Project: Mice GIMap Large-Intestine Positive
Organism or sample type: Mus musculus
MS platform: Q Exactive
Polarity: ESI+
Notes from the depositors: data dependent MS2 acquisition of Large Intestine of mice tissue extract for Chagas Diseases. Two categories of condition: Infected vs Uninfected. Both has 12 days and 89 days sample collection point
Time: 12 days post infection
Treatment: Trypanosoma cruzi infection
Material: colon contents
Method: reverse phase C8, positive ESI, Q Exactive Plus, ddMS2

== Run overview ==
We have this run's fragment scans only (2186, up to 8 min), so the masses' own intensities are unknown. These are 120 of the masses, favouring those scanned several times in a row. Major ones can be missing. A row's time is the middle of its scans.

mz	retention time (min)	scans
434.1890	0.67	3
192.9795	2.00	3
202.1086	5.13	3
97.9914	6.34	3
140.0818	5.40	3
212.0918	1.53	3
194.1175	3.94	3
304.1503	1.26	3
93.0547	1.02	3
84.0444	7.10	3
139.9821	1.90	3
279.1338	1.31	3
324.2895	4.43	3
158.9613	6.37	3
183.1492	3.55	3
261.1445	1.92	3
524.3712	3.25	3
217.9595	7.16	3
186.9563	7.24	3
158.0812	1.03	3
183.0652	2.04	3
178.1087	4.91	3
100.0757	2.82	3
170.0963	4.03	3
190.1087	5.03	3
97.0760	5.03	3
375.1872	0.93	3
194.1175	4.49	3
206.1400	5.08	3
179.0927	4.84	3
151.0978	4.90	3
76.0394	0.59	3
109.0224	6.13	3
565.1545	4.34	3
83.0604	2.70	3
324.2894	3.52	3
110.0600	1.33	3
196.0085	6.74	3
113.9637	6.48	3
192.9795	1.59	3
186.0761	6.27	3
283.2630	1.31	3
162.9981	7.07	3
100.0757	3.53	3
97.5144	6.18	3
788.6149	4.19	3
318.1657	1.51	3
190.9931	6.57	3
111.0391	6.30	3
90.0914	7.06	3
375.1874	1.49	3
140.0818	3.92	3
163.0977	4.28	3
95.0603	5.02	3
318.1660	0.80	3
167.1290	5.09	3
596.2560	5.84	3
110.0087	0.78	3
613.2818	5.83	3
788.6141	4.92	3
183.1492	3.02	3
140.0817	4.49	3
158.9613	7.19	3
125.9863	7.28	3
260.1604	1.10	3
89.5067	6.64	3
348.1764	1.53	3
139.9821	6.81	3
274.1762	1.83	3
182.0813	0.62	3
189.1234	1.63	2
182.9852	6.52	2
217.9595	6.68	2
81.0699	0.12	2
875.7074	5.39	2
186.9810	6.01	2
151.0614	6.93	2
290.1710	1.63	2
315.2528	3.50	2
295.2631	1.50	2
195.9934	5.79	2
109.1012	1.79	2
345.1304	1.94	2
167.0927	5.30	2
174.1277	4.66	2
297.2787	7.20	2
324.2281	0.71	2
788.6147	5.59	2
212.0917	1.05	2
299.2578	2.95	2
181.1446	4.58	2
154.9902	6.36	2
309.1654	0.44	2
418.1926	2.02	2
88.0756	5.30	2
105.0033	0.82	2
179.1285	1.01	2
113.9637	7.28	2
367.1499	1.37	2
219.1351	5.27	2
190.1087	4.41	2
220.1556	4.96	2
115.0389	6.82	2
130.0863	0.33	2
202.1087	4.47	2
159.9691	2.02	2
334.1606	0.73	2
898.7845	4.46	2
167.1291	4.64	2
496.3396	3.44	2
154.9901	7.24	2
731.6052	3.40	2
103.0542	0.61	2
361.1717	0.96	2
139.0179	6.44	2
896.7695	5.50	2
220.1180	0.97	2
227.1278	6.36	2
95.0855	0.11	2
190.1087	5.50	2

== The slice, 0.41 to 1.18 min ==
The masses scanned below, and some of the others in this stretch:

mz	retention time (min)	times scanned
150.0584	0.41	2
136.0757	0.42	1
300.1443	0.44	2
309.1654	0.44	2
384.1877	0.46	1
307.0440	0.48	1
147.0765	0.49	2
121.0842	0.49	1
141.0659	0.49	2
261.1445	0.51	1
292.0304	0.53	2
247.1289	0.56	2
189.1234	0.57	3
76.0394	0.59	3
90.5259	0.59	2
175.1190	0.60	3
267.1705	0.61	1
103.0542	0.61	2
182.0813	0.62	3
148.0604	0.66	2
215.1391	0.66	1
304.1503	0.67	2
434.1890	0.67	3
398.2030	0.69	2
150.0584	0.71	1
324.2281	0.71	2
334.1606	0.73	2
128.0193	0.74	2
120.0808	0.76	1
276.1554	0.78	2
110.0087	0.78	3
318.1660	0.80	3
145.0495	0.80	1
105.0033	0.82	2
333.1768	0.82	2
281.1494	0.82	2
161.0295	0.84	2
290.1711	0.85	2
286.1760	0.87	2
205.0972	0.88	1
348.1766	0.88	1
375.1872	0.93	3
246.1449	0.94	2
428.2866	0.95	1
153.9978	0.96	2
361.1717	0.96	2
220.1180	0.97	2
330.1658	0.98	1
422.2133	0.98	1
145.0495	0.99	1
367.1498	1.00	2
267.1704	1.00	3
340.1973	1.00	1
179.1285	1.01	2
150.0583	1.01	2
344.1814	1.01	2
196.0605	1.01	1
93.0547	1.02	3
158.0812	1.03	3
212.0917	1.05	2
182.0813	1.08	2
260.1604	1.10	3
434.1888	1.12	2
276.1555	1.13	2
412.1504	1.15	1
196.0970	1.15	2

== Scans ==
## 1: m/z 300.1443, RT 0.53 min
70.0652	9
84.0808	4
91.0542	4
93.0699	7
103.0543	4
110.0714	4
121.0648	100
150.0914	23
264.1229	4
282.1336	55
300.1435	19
Ion C14H22NO6+, likely [M+H]+ of C14H21NO6; structure open.

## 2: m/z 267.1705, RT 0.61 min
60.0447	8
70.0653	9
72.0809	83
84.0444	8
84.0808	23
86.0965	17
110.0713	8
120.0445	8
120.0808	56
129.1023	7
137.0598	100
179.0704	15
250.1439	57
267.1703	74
The ion is C14H23N2O3+. Class: Phenols.

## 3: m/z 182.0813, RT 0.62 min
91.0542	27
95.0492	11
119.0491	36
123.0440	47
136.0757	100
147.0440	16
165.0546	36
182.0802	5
The ion is C9H12NO3+. Class: Carboxylic acids and derivatives.

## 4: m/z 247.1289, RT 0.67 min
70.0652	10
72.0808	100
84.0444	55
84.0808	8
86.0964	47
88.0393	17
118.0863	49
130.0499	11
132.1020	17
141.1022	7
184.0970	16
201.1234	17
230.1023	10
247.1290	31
Level 3: related to the [M+H]+ ion of Pyroglutamylvaline, CC(C)C(NC(=O)C1CCC(=O)N1)C(=O)O, with +H2O (+18.0106 Da). Ion formula C10H19N2O5+. The scaffold is a hypothesis.

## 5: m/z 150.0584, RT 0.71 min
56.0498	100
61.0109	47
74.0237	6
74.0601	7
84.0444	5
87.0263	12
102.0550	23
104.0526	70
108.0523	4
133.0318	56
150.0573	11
Neutral formula C5H11NO2S ([M+H]+); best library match Methionine, SMILES CSCCC(N)C(=O)O.

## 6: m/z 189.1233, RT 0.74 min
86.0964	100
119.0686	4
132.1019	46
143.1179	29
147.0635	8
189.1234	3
The ion is C8H17N2O3+.

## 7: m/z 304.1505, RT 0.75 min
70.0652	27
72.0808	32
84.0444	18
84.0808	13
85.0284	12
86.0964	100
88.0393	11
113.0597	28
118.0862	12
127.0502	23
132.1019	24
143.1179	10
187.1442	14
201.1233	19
Ion C12H22N3O6+, likely [M+H]+ of C12H21N3O6; structure open.
Candidates for C12H21N3O6 [M+H]+, with the chance of each: Gly-Asp-Ile, CCC(C)C(NC(=O)C(CC(=O)O)NC(=O)CN)C(=O)O, p=8%; Gly-Asp-Leu, CC(C)CC(NC(=O)C(CC(=O)O)NC(=O)CN)C(=O)O, p=5%; something else, p=87%

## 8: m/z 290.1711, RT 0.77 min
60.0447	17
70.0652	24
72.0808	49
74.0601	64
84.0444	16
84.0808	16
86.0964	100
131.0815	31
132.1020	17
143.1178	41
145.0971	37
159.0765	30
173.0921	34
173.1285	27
Ion C12H24N3O5+, likely [M+H]+ of C12H23N3O5; structure open.
Candidates for C12H23N3O5 [M+H]+, with the chance of each: Gly-Thr-Ile, CCC(C)C(NC(=O)C(NC(=O)CN)C(C)O)C(=O)O, p=8%; Ser-Ala-Ile, CCC(C)C(NC(=O)C(C)NC(=O)C(N)CO)C(=O)O, p=4%; Gly-Ile-Thr, CCC(C)C(NC(=O)CN)C(=O)NC(C(=O)O)C(C)O, p=4%; something else, p=84%

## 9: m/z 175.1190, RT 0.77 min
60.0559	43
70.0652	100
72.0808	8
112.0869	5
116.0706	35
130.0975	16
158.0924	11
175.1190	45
Arginine, C6H14N4O2, [M+H]+, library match (level 2). SMILES N=C(N)NCCCC(N)C(=O)O

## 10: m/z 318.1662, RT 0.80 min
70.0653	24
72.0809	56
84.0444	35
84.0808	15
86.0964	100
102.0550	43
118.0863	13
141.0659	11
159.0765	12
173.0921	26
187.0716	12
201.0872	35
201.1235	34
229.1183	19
Ion C13H24N3O6+, likely [M+H]+ of C13H23N3O6; structure open.

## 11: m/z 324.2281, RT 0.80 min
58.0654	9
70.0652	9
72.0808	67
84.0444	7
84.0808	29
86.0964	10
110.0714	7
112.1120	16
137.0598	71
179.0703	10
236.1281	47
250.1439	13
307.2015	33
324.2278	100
Ion C17H30N3O3+, likely [M+H]+ of C17H29N3O3; structure open.
Candidates for C17H29N3O3 [M+H]+, with the chance of each: COc1cc(CCC(=O)NCCCCNCCCN)ccc1O (in silico), p=8%; COc1cc(CCC(=O)NCCCNCCCCN)ccc1O (in silico), p=6%; COc1ccc(CCC(=O)NCCCNCCCCN)cc1O (in silico), p=3%; something else, p=83%

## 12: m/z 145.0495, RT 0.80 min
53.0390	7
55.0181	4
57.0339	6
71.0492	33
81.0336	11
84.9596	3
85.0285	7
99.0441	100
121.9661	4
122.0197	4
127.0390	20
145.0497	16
The ion is C6H9O4+.

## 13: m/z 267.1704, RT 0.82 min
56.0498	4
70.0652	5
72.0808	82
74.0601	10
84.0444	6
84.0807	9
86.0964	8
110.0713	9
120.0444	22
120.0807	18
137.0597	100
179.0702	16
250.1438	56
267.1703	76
The ion is C14H23N2O3+.

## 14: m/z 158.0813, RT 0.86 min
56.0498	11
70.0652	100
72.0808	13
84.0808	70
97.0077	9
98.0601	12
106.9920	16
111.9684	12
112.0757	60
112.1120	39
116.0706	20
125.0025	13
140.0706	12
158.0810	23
The ion is C7H12NO3+.

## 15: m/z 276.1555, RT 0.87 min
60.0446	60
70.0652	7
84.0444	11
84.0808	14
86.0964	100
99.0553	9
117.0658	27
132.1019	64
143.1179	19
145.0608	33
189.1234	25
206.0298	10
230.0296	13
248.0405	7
Ion C11H22N3O5+, likely [M+H]+ of C11H21N3O5; structure open. Class: Carboxylic acids and derivatives.
Candidates for C11H21N3O5 [M+H]+, with the chance of each: Ser-Gly-Ile, CCC(C)C(NC(=O)CNC(=O)C(N)CO)C(=O)O, p=14%; Ser-Gly-Leu, CC(C)CC(NC(=O)CNC(=O)C(N)CO)C(=O)O, p=12%; something else, p=74%

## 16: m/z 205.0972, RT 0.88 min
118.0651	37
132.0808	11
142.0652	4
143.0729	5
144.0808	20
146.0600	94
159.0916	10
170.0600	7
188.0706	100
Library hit: Tryptophan; C11H12N2O2; [M+H]+; NC(Cc1c[nH]c2ccccc12)C(=O)O.

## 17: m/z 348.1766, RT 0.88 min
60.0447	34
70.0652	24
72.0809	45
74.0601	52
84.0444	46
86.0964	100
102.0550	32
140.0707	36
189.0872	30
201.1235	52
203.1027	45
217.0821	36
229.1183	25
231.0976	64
Ion C14H26N3O7+, likely [M+H]+ of C14H25N3O7; structure open.

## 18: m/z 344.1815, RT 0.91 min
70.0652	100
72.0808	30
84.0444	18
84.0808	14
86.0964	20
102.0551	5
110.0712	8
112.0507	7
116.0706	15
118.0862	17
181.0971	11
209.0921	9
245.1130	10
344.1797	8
Ion C15H26N3O6+, likely [M+H]+ of C15H25N3O6; structure open.

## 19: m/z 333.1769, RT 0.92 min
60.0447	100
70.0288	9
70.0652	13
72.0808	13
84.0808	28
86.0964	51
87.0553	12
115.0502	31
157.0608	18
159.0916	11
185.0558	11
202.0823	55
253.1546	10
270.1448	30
Ion C13H25N4O6+, likely [M+H]+ of C13H24N4O6; structure open.
Candidates for C13H24N4O6 [M+H]+, with the chance of each: CCC(C)C(NC(=O)CNC(=O)CNC(=O)C(N)CO)C(=O)O (in silico), p=7%; CC(C)CC(NC(=O)CNC(=O)CNC(=O)C(N)CO)C(=O)O (in silico), p=6%; Ser-Asn-Ile, CCC(C)C(NC(=O)C(CC(N)=O)NC(=O)C(N)CO)C(=O)O, p=4%; Ser-Asn-Leu, CC(C)CC(NC(=O)C(CC(N)=O)NC(=O)C(N)CO)C(=O)O, p=4%; something else, p=79%

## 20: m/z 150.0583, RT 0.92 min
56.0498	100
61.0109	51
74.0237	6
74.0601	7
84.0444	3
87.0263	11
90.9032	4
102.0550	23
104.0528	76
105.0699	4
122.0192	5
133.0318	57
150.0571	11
Level 2: Methionine | C5H11NO2S | [M+H]+ | CSCCC(N)C(=O)O

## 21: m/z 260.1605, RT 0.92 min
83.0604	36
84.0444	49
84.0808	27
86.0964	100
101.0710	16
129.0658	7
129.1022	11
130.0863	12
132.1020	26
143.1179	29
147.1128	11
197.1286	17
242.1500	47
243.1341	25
Ion C11H22N3O4+, likely [M+H]+ of C11H21N3O4; structure open.
Candidates for C11H21N3O4 [M+H]+, with the chance of each: Gln-Ile, CCC(C)C(NC(=O)C(N)CCC(N)=O)C(=O)O, p=13%; Gln-Leu, CC(C)CC(NC(=O)C(N)CCC(N)=O)C(=O)O, p=4%; something else, p=83%

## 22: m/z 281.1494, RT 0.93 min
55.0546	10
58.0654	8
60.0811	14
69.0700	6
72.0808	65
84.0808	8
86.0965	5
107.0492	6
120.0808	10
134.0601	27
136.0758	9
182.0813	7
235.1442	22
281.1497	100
The ion is C14H21N2O4+.

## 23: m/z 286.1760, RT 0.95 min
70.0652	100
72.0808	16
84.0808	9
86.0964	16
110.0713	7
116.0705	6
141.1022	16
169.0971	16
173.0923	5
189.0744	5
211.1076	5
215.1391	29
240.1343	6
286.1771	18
Ion C13H24N3O4+, likely [M+H]+ of C13H23N3O4; structure open.

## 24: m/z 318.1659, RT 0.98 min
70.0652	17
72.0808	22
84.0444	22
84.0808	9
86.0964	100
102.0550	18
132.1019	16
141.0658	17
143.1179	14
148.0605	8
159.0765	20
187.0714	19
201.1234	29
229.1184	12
Ion C13H24N3O6+, likely [M+H]+ of C13H23N3O6; structure open.

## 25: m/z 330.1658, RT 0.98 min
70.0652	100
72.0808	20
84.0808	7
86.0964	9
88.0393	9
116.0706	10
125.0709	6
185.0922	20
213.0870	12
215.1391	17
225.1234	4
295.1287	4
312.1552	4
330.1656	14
[M+H]+ of C14H23N3O6; a weak lead is Asp-Pro-Val, CC(C)C(NC(=O)C1CCCN1C(=O)C(N)CC(=O)O)C(=O)O or something close to it. Class: Carboxylic acids and derivatives.

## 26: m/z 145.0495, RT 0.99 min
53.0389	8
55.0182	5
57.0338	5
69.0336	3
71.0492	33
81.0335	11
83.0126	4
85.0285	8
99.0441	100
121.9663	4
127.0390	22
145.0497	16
The ion is C6H9O4+.

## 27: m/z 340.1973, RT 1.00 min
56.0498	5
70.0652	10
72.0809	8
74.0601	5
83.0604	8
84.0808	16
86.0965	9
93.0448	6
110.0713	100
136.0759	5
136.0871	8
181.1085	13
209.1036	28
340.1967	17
Ion C15H26N5O4+, likely [M+H]+ of C15H25N5O4; structure open.
Candidates for C15H25N5O4 [M+H]+, with the chance of each: CCC(C)C(NC(=O)C(Cc1cnc[nH]1)NC(=O)C(C)N)C(=O)O, p=9%; CC(C)CC(NC(=O)C(Cc1cnc[nH]1)NC(=O)C(C)N)C(=O)O, p=4%; something else, p=87%

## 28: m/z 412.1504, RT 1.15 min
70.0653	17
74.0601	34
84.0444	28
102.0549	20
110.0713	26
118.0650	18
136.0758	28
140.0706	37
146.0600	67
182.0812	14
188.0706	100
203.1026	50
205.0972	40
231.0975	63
Ion C21H22N3O6+, likely [M+H]+ of C21H21N3O6; structure open. This scan alone may not settle the call.
Candidates for C21H21N3O6 [M+H]+, with the chance of each: O=C(NC(Cc1ccc(O)cc1)C(=O)O)NC(Cc1c[nH]c2ccccc12)C(=O)O (in silico), p=10%; something else, p=90%

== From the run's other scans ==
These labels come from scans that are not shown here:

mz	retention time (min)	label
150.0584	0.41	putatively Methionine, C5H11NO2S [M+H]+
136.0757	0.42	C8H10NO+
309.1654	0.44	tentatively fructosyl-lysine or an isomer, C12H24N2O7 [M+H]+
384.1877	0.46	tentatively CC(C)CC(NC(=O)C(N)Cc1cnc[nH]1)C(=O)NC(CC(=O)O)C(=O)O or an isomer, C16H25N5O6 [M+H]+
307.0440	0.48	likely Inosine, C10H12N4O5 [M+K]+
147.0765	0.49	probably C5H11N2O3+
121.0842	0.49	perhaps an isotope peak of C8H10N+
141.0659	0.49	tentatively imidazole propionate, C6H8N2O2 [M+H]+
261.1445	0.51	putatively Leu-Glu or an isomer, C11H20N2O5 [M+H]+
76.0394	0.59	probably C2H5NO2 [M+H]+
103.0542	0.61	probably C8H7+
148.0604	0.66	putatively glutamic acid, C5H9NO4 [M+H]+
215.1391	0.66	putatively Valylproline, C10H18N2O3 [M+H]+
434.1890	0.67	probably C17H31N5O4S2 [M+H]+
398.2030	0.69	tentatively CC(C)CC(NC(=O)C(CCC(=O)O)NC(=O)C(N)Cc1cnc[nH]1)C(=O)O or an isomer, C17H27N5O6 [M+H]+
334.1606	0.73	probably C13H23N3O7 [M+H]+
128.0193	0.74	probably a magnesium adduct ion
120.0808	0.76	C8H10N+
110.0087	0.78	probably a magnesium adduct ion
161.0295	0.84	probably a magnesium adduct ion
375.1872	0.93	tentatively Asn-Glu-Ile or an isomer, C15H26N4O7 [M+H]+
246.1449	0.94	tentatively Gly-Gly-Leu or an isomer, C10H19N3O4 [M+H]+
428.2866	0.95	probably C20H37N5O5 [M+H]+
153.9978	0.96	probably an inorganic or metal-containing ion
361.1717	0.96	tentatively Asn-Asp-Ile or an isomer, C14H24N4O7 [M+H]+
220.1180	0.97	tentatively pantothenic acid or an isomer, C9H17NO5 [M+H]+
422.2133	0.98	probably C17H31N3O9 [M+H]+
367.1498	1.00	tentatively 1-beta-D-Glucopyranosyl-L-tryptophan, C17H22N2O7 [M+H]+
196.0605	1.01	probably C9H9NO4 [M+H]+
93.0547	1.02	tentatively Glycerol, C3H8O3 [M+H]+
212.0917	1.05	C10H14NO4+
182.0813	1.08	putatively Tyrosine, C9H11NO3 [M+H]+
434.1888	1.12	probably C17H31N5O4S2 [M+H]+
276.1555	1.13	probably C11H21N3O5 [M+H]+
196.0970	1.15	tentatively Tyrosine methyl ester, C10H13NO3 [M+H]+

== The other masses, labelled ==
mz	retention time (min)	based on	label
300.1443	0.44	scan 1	probably C14H21NO6 [M+H]+
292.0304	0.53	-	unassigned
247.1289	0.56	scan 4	C10H19N2O5+
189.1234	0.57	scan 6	C8H17N2O3+
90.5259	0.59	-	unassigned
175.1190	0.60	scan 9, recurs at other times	putatively Arginine, C6H14N4O2 [M+H]+ (perhaps background, or a peak's tail)
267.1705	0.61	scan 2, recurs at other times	C14H23N2O3+ (perhaps background, or a peak's tail)
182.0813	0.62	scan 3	C9H12NO3+
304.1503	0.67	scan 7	probably C12H21N3O6 [M+H]+
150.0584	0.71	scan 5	putatively Methionine, C5H11NO2S [M+H]+
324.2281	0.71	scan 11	probably C17H29N3O3 [M+H]+
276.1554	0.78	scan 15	probably C11H21N3O5 [M+H]+
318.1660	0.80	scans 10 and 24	probably C13H23N3O6 [M+H]+
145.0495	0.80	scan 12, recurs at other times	C6H9O4+ (perhaps background, or a peak's tail)
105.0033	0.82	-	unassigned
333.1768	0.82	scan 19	probably C13H24N4O6 [M+H]+
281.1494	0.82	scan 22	C14H21N2O4+
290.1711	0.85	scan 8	probably C12H23N3O5 [M+H]+
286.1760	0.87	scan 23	probably C13H23N3O4 [M+H]+
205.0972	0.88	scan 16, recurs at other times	putatively Tryptophan, C11H12N2O2 [M+H]+ (perhaps background, or a peak's tail)
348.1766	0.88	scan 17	probably C14H25N3O7 [M+H]+
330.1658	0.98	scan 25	tentatively Asp-Pro-Val or an isomer, C14H23N3O6 [M+H]+
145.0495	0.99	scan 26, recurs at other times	C6H9O4+ (perhaps background, or a peak's tail)
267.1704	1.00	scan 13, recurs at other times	C14H23N2O3+ (perhaps background, or a peak's tail)
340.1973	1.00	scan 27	probably C15H25N5O4 [M+H]+
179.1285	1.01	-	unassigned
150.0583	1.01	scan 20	putatively Methionine, C5H11NO2S [M+H]+
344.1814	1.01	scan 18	probably C15H25N3O6 [M+H]+
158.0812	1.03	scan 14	C7H12NO3+
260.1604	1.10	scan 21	probably C11H21N3O4 [M+H]+
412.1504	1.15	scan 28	probably C21H21N3O6 [M+H]+